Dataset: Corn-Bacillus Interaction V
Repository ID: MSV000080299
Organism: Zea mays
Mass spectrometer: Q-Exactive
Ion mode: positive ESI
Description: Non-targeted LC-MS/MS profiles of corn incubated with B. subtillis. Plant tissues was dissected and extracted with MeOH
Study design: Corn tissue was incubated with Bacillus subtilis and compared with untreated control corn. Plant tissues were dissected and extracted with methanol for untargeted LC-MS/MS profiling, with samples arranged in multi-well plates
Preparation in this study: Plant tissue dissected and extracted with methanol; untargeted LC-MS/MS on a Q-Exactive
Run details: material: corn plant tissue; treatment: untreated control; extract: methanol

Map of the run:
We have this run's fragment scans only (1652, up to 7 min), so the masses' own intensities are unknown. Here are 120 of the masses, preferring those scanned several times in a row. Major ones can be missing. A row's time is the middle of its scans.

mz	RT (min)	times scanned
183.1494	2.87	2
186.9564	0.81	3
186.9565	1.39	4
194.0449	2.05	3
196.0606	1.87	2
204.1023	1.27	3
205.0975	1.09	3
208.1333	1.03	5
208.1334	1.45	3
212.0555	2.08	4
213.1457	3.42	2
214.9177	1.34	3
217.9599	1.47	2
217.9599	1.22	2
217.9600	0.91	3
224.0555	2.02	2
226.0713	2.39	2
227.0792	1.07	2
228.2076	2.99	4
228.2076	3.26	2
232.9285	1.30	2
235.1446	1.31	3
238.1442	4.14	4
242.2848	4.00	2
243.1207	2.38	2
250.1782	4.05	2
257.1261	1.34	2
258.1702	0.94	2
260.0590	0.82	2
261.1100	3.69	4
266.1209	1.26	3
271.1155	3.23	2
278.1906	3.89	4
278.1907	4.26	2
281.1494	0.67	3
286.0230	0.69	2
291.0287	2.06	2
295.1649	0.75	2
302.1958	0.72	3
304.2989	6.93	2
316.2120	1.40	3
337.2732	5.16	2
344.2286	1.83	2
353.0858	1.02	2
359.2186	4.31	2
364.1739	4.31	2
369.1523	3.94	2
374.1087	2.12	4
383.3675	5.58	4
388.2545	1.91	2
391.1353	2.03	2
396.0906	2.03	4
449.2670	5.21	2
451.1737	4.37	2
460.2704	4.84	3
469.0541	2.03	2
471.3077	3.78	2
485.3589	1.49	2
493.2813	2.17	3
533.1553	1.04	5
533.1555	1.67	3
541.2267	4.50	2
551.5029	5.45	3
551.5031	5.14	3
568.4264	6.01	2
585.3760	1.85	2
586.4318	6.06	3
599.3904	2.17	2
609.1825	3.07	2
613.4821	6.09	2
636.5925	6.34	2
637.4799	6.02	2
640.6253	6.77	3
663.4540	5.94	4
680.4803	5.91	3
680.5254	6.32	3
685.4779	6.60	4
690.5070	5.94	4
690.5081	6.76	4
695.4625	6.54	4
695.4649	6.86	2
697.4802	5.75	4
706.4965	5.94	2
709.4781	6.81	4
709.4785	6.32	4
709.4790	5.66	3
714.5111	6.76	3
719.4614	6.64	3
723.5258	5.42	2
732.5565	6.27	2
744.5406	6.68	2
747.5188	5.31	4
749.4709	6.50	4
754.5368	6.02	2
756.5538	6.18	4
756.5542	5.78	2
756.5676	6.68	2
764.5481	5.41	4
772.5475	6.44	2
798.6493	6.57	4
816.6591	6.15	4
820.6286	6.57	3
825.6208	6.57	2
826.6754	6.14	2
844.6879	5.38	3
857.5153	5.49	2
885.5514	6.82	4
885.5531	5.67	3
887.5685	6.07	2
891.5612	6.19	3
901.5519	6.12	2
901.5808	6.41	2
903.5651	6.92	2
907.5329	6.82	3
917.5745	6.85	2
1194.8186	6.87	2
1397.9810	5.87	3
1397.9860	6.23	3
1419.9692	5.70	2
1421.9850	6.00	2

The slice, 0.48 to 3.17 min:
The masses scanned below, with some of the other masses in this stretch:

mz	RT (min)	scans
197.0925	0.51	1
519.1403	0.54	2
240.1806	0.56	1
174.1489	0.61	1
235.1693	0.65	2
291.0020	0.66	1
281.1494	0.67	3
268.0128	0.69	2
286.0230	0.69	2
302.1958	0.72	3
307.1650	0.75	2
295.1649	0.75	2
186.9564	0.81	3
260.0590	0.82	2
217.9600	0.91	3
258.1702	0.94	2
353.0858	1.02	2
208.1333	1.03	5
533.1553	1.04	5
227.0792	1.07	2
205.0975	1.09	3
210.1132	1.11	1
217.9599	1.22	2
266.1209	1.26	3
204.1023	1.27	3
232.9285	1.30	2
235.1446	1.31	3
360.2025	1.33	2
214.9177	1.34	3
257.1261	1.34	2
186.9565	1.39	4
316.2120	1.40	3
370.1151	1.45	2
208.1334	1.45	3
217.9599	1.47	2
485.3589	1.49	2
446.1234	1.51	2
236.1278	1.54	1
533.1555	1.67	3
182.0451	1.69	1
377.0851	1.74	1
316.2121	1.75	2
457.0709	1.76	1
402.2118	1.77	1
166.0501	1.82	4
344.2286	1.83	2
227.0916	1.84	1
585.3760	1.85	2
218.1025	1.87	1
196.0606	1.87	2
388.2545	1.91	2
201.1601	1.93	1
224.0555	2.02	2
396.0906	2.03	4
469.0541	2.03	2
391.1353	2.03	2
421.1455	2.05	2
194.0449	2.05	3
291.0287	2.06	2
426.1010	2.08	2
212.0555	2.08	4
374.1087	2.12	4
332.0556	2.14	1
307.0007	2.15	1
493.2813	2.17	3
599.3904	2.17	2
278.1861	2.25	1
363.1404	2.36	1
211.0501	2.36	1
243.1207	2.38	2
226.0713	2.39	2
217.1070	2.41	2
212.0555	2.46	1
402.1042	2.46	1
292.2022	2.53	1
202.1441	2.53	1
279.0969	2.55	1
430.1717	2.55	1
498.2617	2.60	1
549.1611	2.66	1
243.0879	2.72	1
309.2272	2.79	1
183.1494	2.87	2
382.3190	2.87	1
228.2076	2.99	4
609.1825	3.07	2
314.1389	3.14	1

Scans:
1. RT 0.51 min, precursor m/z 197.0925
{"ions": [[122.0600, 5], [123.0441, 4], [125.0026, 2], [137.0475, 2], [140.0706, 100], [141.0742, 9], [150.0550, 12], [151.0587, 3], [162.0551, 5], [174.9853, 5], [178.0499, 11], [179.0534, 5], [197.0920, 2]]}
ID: Ion formula C9H13N2O3+; adduct and structure open. This scan alone may not settle the call. Estimated probability 0.97.
Fragment ions:
  122.0600 C7H8NO+ (C2H5NO2 lost)
  123.0441 C7H7O2+ (C2H6N2O lost)
  140.0706 C7H10NO2+ (C2H3NO lost)
  150.0550 C8H8NO2+ (CH5NO lost)
  162.0551 C9H8NO2+ (H2O + NH3 lost)
  197.0920 C9H13N2O3+ (precursor)

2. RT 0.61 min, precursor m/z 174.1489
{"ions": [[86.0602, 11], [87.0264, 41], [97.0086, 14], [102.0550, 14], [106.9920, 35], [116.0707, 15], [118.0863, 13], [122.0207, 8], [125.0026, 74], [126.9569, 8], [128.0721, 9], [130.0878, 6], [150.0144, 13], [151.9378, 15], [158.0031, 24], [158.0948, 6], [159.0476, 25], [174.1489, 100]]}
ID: C9H20NO2+; most likely C9H19NO2 as [M+H]+. No structure assigned. Much of the strong signal is not assigned to this ion.

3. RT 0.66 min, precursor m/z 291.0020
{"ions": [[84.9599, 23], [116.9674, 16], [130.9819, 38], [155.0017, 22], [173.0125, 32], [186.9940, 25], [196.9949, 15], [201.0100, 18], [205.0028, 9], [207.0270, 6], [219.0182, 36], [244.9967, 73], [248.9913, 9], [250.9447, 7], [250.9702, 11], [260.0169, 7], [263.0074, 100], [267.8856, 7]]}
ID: Precursor loses CO to 263.0074, CH2O2 to 244.9967. Formula: undetermined. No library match.

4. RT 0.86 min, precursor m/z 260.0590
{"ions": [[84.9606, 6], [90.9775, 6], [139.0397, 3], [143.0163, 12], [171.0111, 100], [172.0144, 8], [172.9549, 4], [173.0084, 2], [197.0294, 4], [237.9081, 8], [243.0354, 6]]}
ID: Ion formula C10H14NO5S+; adduct and structure open. Estimated probability 0.99. Likely class: Carboxylic acids and derivatives.
Fragment ions:
  143.0163 C6H7O2S+
  171.0111 C7H7O3S+ (C3H7NO2 lost)

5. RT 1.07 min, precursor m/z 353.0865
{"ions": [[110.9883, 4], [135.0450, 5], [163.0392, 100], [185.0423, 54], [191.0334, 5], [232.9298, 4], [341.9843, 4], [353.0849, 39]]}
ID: Likely Vanillic acid 4-beta-d-glucoside, COc1cc(C(=O)O)ccc1OC1OC(CO)C(O)C(O)C1O or a close isomer (C14H18O9, [M+Na]+). Estimated probability 0.77.
Fragment ions:
  135.0450 C8H7O2+
  163.0392 C9H7O3+
  185.0423 C6H10NaO5+
  191.0334 C10H7O4+
  353.0849 C14H18NaO9+ (precursor)
Possible structures for C14H18O9 [M+Na]+ (probability):
  10% Vanillic acid 4-beta-d-glucoside, COc1cc(C(=O)O)ccc1OC1OC(CO)C(O)C(O)C1O
  90% something else

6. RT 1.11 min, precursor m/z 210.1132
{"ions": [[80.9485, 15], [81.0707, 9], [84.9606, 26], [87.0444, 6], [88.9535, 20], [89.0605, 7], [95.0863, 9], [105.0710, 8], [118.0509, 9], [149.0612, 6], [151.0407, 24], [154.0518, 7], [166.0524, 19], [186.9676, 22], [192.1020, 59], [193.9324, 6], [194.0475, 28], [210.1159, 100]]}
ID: Precursor loses H2O to 192.1020, C3H9N to 151.0407, C5H7NO3 to 81.0707. Small ions: 95.0863 C7H11+, 89.0605 C4H9O2+, 87.0444 C4H7O2+, 81.0707 C6H9+. Formula: undetermined. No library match.

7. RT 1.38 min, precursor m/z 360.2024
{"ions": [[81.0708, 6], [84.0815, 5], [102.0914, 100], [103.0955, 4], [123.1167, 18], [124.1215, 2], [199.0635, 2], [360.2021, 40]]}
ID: C17H30NO7+; most likely C17H29NO7 as [M+H]+. No structure assigned. Estimated probability 0.92.
Fragment ions:
  81.0708 C6H9+
  84.0815 C5H10N+
  102.0914 C5H12NO+
  123.1167 C9H15+
  360.2021 C17H30NO7+ (precursor)
Possible structures for C17H29NO7 [M+H]+ (probability):
  13% CC1(C)CC(OC(=O)CC(CC(=O)O)C(=O)O)CC(C)(C)N1CCO (in silico)
  87% something else

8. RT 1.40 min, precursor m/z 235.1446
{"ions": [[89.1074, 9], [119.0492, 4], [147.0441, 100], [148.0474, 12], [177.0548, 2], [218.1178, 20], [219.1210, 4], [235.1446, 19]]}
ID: [M+H]+ of Coumaroyl putrescin (C13H18N2O2); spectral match. NCCCCNC(=O)C=Cc1ccc(O)cc1. Belongs to Phenylpropanoids and polyketides > Cinnamic acids and derivatives.
Fragment ions:
  89.1074 C4H13N2+
  119.0492 C8H7O+
  147.0441 C9H7O2+ coumaroyl acylium
  218.1178 C13H16NO2+ (NH3 lost)
  235.1446 C13H19N2O2+ (precursor)

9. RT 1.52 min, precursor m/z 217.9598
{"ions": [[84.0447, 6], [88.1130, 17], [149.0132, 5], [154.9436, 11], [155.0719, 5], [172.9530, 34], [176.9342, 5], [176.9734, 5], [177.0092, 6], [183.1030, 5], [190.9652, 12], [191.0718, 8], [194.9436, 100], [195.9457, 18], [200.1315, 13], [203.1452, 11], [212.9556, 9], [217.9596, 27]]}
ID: Reads as inorganic or metal-containing ion. Estimated probability 0.80.

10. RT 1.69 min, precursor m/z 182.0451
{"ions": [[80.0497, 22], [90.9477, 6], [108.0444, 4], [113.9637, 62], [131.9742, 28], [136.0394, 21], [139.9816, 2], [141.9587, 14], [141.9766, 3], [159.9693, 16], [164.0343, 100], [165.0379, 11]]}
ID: C8H8NO4+; most likely C8H7NO4 as [M+H]+. No structure assigned. Estimated probability 0.98.
Fragment ions:
  80.0497 C5H6N+
  136.0394 C7H6NO2+ (CH2O2 lost)
  164.0343 C8H6NO3+ (H2O lost)
Possible structures for C8H7NO4 [M+H]+ (probability):
  36% DIBOA, O=C1C(O)Oc2ccccc2N1O
  9% 4-aminophthalic acid, Nc1ccc(C(=O)O)c(C(=O)O)c1
  5% 5-formamido-2-hydroxybenzoic acid, O=CNc1ccc(O)c(C(=O)O)c1
  4% O=C1Nc2ccc(O)cc2OC1O
  4% 3-Aminophthalic acid, Nc1cccc(C(=O)O)c1C(=O)O
  42% something else

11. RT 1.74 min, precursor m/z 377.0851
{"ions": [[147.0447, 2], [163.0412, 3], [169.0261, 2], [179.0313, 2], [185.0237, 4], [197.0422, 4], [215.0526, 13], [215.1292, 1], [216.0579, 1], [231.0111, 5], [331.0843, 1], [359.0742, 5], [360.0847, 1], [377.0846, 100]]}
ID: Level 3: C16H18O9 | [M+Na]+ | Chlorogenic Acid or isomer | O=C(C=Cc1ccc(O)c(O)c1)OC1CC(O)(C(=O)O)CC(O)C1O. Compound class: Organic oxygen compounds / Organooxygen compounds.
Fragment ions:
  179.0313 C7H8NaO4+
  197.0422 C7H10NaO5+
  215.0526 C7H12NaO6+
  359.0742 C16H16NaO8+ (H2O lost)
  377.0846 C16H18NaO9+ (precursor)

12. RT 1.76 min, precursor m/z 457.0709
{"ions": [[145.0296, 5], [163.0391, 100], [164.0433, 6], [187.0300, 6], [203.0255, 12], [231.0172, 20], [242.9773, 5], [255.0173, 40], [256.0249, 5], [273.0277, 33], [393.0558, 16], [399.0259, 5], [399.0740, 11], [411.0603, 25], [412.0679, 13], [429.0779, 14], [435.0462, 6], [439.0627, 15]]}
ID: Precursor loses CH2O2 + H2O to 393.0558. Tentative formulas, best first: C18H18FN2O9S+ 0.16; C18H15F2N2O10+ 0.15. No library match.

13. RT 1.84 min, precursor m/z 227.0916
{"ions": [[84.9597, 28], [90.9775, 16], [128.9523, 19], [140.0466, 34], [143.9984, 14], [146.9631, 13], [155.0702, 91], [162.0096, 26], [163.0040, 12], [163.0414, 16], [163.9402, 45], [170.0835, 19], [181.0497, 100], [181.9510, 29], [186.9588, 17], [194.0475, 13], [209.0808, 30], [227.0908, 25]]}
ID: C11H15O5+; most likely C11H14O5 as [M+H]+. No structure assigned. Estimated probability 0.99.
Fragment ions:
  140.0466 C7H8O3+•
  155.0702 C8H11O3+ (C3H4O2 lost)
  181.0497 C9H9O4+ (C2H6O lost)
  209.0808 C11H13O4+ (H2O lost)
  227.0908 C11H15O5+ (precursor)
Possible structures for C11H14O5 [M+H]+ (probability):
  15% COc1cc(C(=O)CCO)cc(OC)c1O
  85% something else

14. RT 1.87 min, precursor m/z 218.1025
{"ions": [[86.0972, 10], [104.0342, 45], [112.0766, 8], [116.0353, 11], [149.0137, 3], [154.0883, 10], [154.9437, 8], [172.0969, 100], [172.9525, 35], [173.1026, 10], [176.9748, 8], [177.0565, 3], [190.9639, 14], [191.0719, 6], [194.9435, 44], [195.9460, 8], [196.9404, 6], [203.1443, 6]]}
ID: C9H16NO5+; most likely C9H15NO5 as [M+H]+. No structure assigned. Estimated probability 0.94. Likely class: Carboxylic acids and derivatives.
Fragment ions:
  86.0972 C5H12N+
  104.0342 C3H6NO3+
  112.0766 C6H10NO+
  172.0969 C8H14NO3+ (CH2O2 lost)

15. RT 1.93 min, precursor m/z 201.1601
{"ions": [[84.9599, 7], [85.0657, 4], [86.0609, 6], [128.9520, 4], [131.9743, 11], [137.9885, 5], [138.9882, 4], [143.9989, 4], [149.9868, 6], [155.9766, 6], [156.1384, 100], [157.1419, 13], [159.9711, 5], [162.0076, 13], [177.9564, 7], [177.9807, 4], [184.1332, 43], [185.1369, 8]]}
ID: Ion formula C10H21N2O2+; adduct and structure open. Estimated probability 0.98.
Fragment ions:
  85.0657 C5H9O+
  86.0609 C4H8NO+
  156.1384 C9H18NO+ (CH3NO lost)
  184.1332 C10H18NO2+ (NH3 lost)

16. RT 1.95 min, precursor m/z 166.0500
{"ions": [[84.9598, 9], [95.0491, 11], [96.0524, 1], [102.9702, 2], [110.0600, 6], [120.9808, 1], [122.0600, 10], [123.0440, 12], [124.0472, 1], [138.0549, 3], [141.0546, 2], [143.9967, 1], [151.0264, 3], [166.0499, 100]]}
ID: Ion formula C8H8NO3+; adduct and structure open. Estimated probability 1.00. Likely class: Benzoxazoles. May be an in-source fragment.
Fragment ions:
  95.0491 C6H7O+ (C2HNO2 lost)
  110.0600 C6H8NO+ (C2O2 lost)
  122.0600 C7H8NO+ (CO2 lost)
  123.0440 C7H7O2+ (HNCO lost)
  138.0549 C7H8NO2+ (CO lost)
  151.0264 C7H5NO3+•
  166.0499 C8H8NO3+ (precursor)

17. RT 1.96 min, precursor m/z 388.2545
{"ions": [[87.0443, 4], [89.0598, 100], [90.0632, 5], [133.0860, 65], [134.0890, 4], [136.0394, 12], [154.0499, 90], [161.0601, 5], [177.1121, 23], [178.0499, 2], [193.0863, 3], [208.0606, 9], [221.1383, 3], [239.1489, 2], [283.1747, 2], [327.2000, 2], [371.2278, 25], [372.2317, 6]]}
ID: Ion formula C16H38NO9+; adduct and structure open. Estimated probability 0.98. Likely class: Organooxygen compounds.
Fragment ions:
  87.0443 C4H7O2+
  89.0598 C4H9O2+
  133.0860 C6H13O3+
  154.0499 C7H8NO3+
  161.0601 C10H9O2+
  177.1121 C8H17O4+
  371.2278 C16H35O9+ (NH3 lost)

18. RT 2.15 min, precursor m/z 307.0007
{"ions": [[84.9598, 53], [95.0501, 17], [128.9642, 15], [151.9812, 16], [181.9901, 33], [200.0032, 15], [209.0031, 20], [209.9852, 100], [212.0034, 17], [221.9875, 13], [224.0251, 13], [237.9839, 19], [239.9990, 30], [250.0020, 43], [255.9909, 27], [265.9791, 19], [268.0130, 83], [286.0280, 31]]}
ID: Probably not a sample metabolite as such: iron adduct ion, FeC11H11N2O5+. This scan alone may not settle the call. Estimated probability 0.82.

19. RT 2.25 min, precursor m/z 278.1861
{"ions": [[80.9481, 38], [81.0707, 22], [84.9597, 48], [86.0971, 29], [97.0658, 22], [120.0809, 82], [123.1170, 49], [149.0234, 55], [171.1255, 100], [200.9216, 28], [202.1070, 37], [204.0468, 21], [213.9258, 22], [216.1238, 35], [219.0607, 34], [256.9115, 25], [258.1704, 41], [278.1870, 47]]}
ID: Small ions: 123.1170 C9H15+, 120.0809 C8H10N+, 86.0971 C5H12N+, 81.0707 C6H9+. Formula: undetermined. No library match.

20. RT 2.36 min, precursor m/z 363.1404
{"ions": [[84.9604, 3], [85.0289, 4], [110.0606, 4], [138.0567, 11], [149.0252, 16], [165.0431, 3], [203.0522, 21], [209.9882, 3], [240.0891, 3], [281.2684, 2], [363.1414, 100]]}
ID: Best ion formula, uncertain: C17H24NaO7+.

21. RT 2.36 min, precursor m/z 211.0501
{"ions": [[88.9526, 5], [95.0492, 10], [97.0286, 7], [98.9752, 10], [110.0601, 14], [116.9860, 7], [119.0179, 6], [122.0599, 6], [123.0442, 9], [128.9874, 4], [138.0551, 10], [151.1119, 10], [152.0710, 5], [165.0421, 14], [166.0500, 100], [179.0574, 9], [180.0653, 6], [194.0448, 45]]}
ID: Formula: undetermined. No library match.

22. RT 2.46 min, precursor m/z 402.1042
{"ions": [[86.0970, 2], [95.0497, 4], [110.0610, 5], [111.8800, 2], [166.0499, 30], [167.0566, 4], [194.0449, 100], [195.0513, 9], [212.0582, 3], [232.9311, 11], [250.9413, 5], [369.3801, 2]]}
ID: C16H20NO11+; most likely C16H19NO11 as [M+H]+. No structure assigned. Estimated probability 0.97.
Fragment ions:
  95.0497 C6H7O+
  110.0610 C6H8NO+
  166.0499 C8H8NO3+
  194.0449 C9H8NO4+

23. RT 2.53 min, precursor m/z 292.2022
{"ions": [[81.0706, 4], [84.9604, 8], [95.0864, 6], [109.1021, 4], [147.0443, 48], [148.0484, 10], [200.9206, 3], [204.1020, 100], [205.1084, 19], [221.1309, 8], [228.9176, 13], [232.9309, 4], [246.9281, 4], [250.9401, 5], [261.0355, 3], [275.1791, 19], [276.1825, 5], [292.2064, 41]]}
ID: C16H26N3O2+; most likely C16H25N3O2 as [M+H]+. No structure assigned. This scan alone may not settle the call. Estimated probability 0.92.
Fragment ions:
  81.0706 C6H9+
  95.0864 C7H11+
  147.0443 C9H7O2+
  204.1020 C12H14NO2+ (C4H12N2 lost)
Possible structures for C16H25N3O2 [M+H]+ (probability):
  17% NCCCCNCCCNC(=O)C=Cc1ccc(O)cc1 (in silico)
  12% p-Coumaroyl spermidine, NCCCNCCCCNC(=O)C=Cc1ccc(O)cc1
  71% something else

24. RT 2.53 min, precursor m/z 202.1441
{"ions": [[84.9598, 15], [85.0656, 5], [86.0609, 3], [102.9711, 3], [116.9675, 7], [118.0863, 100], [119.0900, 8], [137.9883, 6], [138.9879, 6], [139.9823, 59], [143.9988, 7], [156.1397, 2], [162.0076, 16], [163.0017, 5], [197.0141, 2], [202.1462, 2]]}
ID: C10H20NO3+; most likely C10H19NO3 as [M+H]+. No structure assigned. Estimated probability 0.99. Likely class: Carboxylic acids and derivatives.
Fragment ions:
  85.0656 C5H9O+
  118.0863 C5H12NO2+ (C5H8O lost)
  202.1462 C10H20NO3+ (precursor)

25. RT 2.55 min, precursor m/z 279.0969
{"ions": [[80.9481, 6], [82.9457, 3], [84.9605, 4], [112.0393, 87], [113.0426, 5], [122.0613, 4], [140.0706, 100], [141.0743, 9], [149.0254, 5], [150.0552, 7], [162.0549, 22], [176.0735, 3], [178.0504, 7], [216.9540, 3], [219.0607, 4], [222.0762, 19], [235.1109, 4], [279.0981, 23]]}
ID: Small ions: 112.0393 C5H6NO2+. Tentative formulas, best first: C13H15N2O5+ 0.25. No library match.

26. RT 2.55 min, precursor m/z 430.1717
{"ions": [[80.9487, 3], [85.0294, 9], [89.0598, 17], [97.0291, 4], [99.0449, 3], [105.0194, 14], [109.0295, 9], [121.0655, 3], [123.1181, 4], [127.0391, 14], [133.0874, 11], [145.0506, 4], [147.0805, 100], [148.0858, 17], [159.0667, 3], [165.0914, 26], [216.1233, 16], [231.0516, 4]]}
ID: C19H28NO10+; most likely C19H24O10 as [M+NH4]+. No structure assigned. Estimated probability 0.96.
Fragment ions:
  85.0294 C4H5O2+
  89.0598 C4H9O2+
  97.0291 C5H5O2+
  127.0391 C6H7O3+
  147.0805 C10H11O+
  165.0914 C10H13O2+
  216.1233 C10H18NO4+

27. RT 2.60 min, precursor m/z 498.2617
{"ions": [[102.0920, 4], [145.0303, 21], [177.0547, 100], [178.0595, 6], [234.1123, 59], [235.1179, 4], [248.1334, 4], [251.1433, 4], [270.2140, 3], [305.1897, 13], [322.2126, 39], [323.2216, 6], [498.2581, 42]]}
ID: Level 2: Di-feruloyl-spermidine | C27H35N3O6 | [M+H]+ | COc1cc(C=CC(=O)NCCCCNCCCNC(=O)C=Cc2ccc(O)c(OC)c2)ccc1O. Belongs to Benzenoids > Phenols.
Fragment ions:
  177.0547 C10H9O3+ feruloyl acylium
  234.1123 C13H16NO3+
  305.1897 C22H25O+
  322.2126 C17H28N3O3+
  323.2216 C19H31O4+
  498.2581 C27H36N3O6+ (precursor)

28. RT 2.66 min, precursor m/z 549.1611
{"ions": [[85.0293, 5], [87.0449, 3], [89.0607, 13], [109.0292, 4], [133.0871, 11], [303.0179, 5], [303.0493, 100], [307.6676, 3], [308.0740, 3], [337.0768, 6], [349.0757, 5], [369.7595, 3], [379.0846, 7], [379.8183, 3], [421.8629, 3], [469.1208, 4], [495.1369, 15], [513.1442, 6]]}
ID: C26H29O13+; most likely C26H28O13 as [M+H]+. No structure assigned. Estimated probability 0.94.
Fragment ions:
  85.0293 C4H5O2+
  89.0607 C4H9O2+
  109.0292 C6H5O2+
  303.0493 C15H11O7+
  337.0768 C12H17O11+
  349.0757 C13H17O11+

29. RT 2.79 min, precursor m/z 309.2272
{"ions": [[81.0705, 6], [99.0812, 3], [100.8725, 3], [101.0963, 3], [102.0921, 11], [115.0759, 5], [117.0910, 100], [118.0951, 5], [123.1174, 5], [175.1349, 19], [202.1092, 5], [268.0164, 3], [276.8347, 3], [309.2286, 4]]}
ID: C15H33O6+; most likely C15H32O6 as [M+H]+. No structure assigned. Estimated probability 0.97. Likely class: Organooxygen compounds.
Fragment ions:
  81.0705 C6H9+
  115.0759 C6H11O2+
  117.0910 C6H13O2+
  123.1174 C9H15+
  309.2286 C15H33O6+ (precursor)
Possible structures for C15H32O6 [M+H]+ (probability):
  20% PPG (5), CC(O)COC(C)COC(C)COC(C)COC(C)CO
  10% OCCCOCCCOCCCOCCCOCCCO
  8% CC(O)COCC(C)OC(C)COCC(C)OC(C)CO
  5% CC(O)COC(C)COCC(C)OCC(C)OCC(C)O
  3% CC(O)COCC(C)OCC(C)OCC(C)OCC(C)O (in silico)
  54% something else

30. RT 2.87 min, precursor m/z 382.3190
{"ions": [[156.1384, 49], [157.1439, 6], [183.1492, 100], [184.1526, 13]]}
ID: Ion formula C20H40N5O2+; adduct and structure open. This ion alone may not settle the call. Estimated probability 0.94.
Fragment ions:
  156.1384 C9H18NO+
  183.1492 C10H19N2O+

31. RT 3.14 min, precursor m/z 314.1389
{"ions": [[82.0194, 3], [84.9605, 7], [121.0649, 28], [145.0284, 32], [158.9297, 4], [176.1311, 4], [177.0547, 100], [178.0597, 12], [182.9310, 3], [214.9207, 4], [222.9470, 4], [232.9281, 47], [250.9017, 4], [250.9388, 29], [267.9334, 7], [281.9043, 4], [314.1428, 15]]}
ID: Ion formula C18H20NO4+; adduct and structure open. This scan alone may not settle the call. Estimated probability 0.98.
Fragment ions:
  121.0649 C8H9O+
  145.0284 C9H5O2+
  177.0547 C10H9O3+

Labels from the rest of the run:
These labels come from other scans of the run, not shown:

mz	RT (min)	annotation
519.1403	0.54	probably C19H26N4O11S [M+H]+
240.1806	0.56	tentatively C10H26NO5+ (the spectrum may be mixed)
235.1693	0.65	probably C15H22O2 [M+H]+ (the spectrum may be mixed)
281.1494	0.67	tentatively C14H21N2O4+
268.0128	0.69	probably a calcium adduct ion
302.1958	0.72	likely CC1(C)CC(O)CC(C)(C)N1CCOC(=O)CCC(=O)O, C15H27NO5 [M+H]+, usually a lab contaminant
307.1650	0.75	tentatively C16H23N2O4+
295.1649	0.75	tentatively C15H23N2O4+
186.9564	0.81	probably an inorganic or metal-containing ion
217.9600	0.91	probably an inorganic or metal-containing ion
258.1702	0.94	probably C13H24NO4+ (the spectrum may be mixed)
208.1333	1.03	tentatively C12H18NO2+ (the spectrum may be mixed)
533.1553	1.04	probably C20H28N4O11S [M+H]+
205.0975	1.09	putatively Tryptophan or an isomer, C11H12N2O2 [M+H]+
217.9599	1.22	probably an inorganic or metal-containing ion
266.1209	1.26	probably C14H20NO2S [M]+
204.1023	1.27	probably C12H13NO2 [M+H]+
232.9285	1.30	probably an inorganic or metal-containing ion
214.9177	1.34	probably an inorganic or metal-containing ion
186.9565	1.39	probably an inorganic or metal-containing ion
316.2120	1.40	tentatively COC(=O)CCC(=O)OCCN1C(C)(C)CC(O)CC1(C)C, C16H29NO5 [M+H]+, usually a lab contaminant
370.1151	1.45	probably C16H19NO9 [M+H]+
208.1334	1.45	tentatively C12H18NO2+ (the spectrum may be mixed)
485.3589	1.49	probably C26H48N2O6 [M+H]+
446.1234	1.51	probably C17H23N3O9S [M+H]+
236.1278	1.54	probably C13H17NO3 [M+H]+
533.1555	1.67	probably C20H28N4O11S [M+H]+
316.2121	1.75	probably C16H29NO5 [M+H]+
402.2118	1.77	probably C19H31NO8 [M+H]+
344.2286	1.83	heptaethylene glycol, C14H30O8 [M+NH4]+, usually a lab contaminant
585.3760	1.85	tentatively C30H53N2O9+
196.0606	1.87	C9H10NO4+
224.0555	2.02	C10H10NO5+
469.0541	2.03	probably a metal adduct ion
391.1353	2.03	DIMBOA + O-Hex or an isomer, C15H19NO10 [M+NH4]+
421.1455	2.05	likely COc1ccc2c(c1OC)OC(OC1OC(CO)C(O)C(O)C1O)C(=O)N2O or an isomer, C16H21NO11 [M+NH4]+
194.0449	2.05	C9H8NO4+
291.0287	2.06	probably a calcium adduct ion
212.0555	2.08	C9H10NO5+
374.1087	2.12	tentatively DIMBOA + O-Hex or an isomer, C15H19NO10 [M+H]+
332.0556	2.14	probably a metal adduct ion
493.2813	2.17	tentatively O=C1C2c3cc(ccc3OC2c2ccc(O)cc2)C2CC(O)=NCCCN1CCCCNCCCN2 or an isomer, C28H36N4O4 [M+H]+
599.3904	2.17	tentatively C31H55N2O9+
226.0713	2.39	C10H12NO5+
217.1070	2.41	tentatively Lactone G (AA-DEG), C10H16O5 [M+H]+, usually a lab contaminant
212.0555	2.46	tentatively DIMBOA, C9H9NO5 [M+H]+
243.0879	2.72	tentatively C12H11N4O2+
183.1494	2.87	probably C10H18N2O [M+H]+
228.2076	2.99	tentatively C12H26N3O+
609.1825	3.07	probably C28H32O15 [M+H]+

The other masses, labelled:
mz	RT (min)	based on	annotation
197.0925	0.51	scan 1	probably C9H13N2O3+
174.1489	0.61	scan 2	probably C9H19NO2 [M+H]+ (the spectrum may be mixed)
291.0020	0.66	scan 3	not assigned
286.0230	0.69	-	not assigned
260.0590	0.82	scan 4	C10H14NO5S+
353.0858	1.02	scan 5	likely Vanillic acid 4-beta-d-glucoside or an isomer, C14H18O9 [M+Na]+
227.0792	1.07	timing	probably [M+Na]+ of the molecule that gives 205.0975 (putatively Tryptophan or an isomer)
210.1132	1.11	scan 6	not assigned
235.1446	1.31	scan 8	putatively Coumaroyl putrescin, C13H18N2O2 [M+H]+
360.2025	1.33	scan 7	probably C17H29NO7 [M+H]+
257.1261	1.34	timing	probably [M+Na]+ of the molecule that gives 235.1446 (putatively Coumaroyl putrescin)
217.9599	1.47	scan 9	probably an inorganic or metal-containing ion
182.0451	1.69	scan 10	probably C8H7NO4 [M+H]+
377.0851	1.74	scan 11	tentatively Chlorogenic Acid or an isomer, C16H18O9 [M+Na]+
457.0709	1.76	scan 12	not assigned
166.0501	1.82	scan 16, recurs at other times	C8H8NO3+ (perhaps background, or a peak's tail)
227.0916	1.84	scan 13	probably C11H14O5 [M+H]+
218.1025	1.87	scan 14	probably C9H15NO5 [M+H]+
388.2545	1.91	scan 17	C16H38NO9+
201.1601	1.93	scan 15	C10H21N2O2+
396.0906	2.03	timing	probably [M+Na]+ of the molecule that gives 391.1353 (DIMBOA + O-Hex or an isomer)
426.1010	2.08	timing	probably [M+Na]+ of the molecule that gives 421.1455 (C16H21NO11)
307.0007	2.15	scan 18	probably an iron adduct ion
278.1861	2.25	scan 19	not assigned
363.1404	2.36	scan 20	tentatively C17H24NaO7+
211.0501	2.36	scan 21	not assigned
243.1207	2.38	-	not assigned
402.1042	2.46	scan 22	probably C16H19NO11 [M+H]+
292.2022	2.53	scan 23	probably C16H25N3O2 [M+H]+
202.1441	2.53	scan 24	probably C10H19NO3 [M+H]+
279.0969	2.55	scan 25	not assigned
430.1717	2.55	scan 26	probably C19H24O10 [M+NH4]+
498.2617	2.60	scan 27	putatively Di-feruloyl-spermidine, C27H35N3O6 [M+H]+
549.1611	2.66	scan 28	probably C26H28O13 [M+H]+
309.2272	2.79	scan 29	probably C15H32O6 [M+H]+
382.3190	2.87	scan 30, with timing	probably [2M+NH4]+ of the molecule that gives 183.1494 (C10H18N2O)
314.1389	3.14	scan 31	probably C18H20NO4+

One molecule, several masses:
- At 1.09 min, 2 masses probably come from one molecule, putatively Tryptophan or an isomer (C11H12N2O2): 205.0975 [M+H]+ and 227.0792 [M+Na]+.
- At 1.31 min, 2 masses probably come from one molecule, putatively Coumaroyl putrescin (C13H18N2O2): 235.1446 [M+H]+ and 257.1261 [M+Na]+.
- At 2.03 min, 2 masses probably come from one molecule, DIMBOA + O-Hex or an isomer (C15H19NO10): 391.1353 [M+NH4]+ and 396.0906 [M+Na]+.
- At 2.05 min, 2 masses probably come from one molecule, likely COc1ccc2c(c1OC)OC(OC1OC(CO)C(O)C(O)C1O)C(=O)N2O or an isomer (C16H21NO11): 421.1455 [M+NH4]+ and 426.1010 [M+Na]+.
- At 2.87 min, 2 masses probably come from one molecule, C10H18N2O: 183.1494 [M+H]+ and 382.3190 [2M+NH4]+.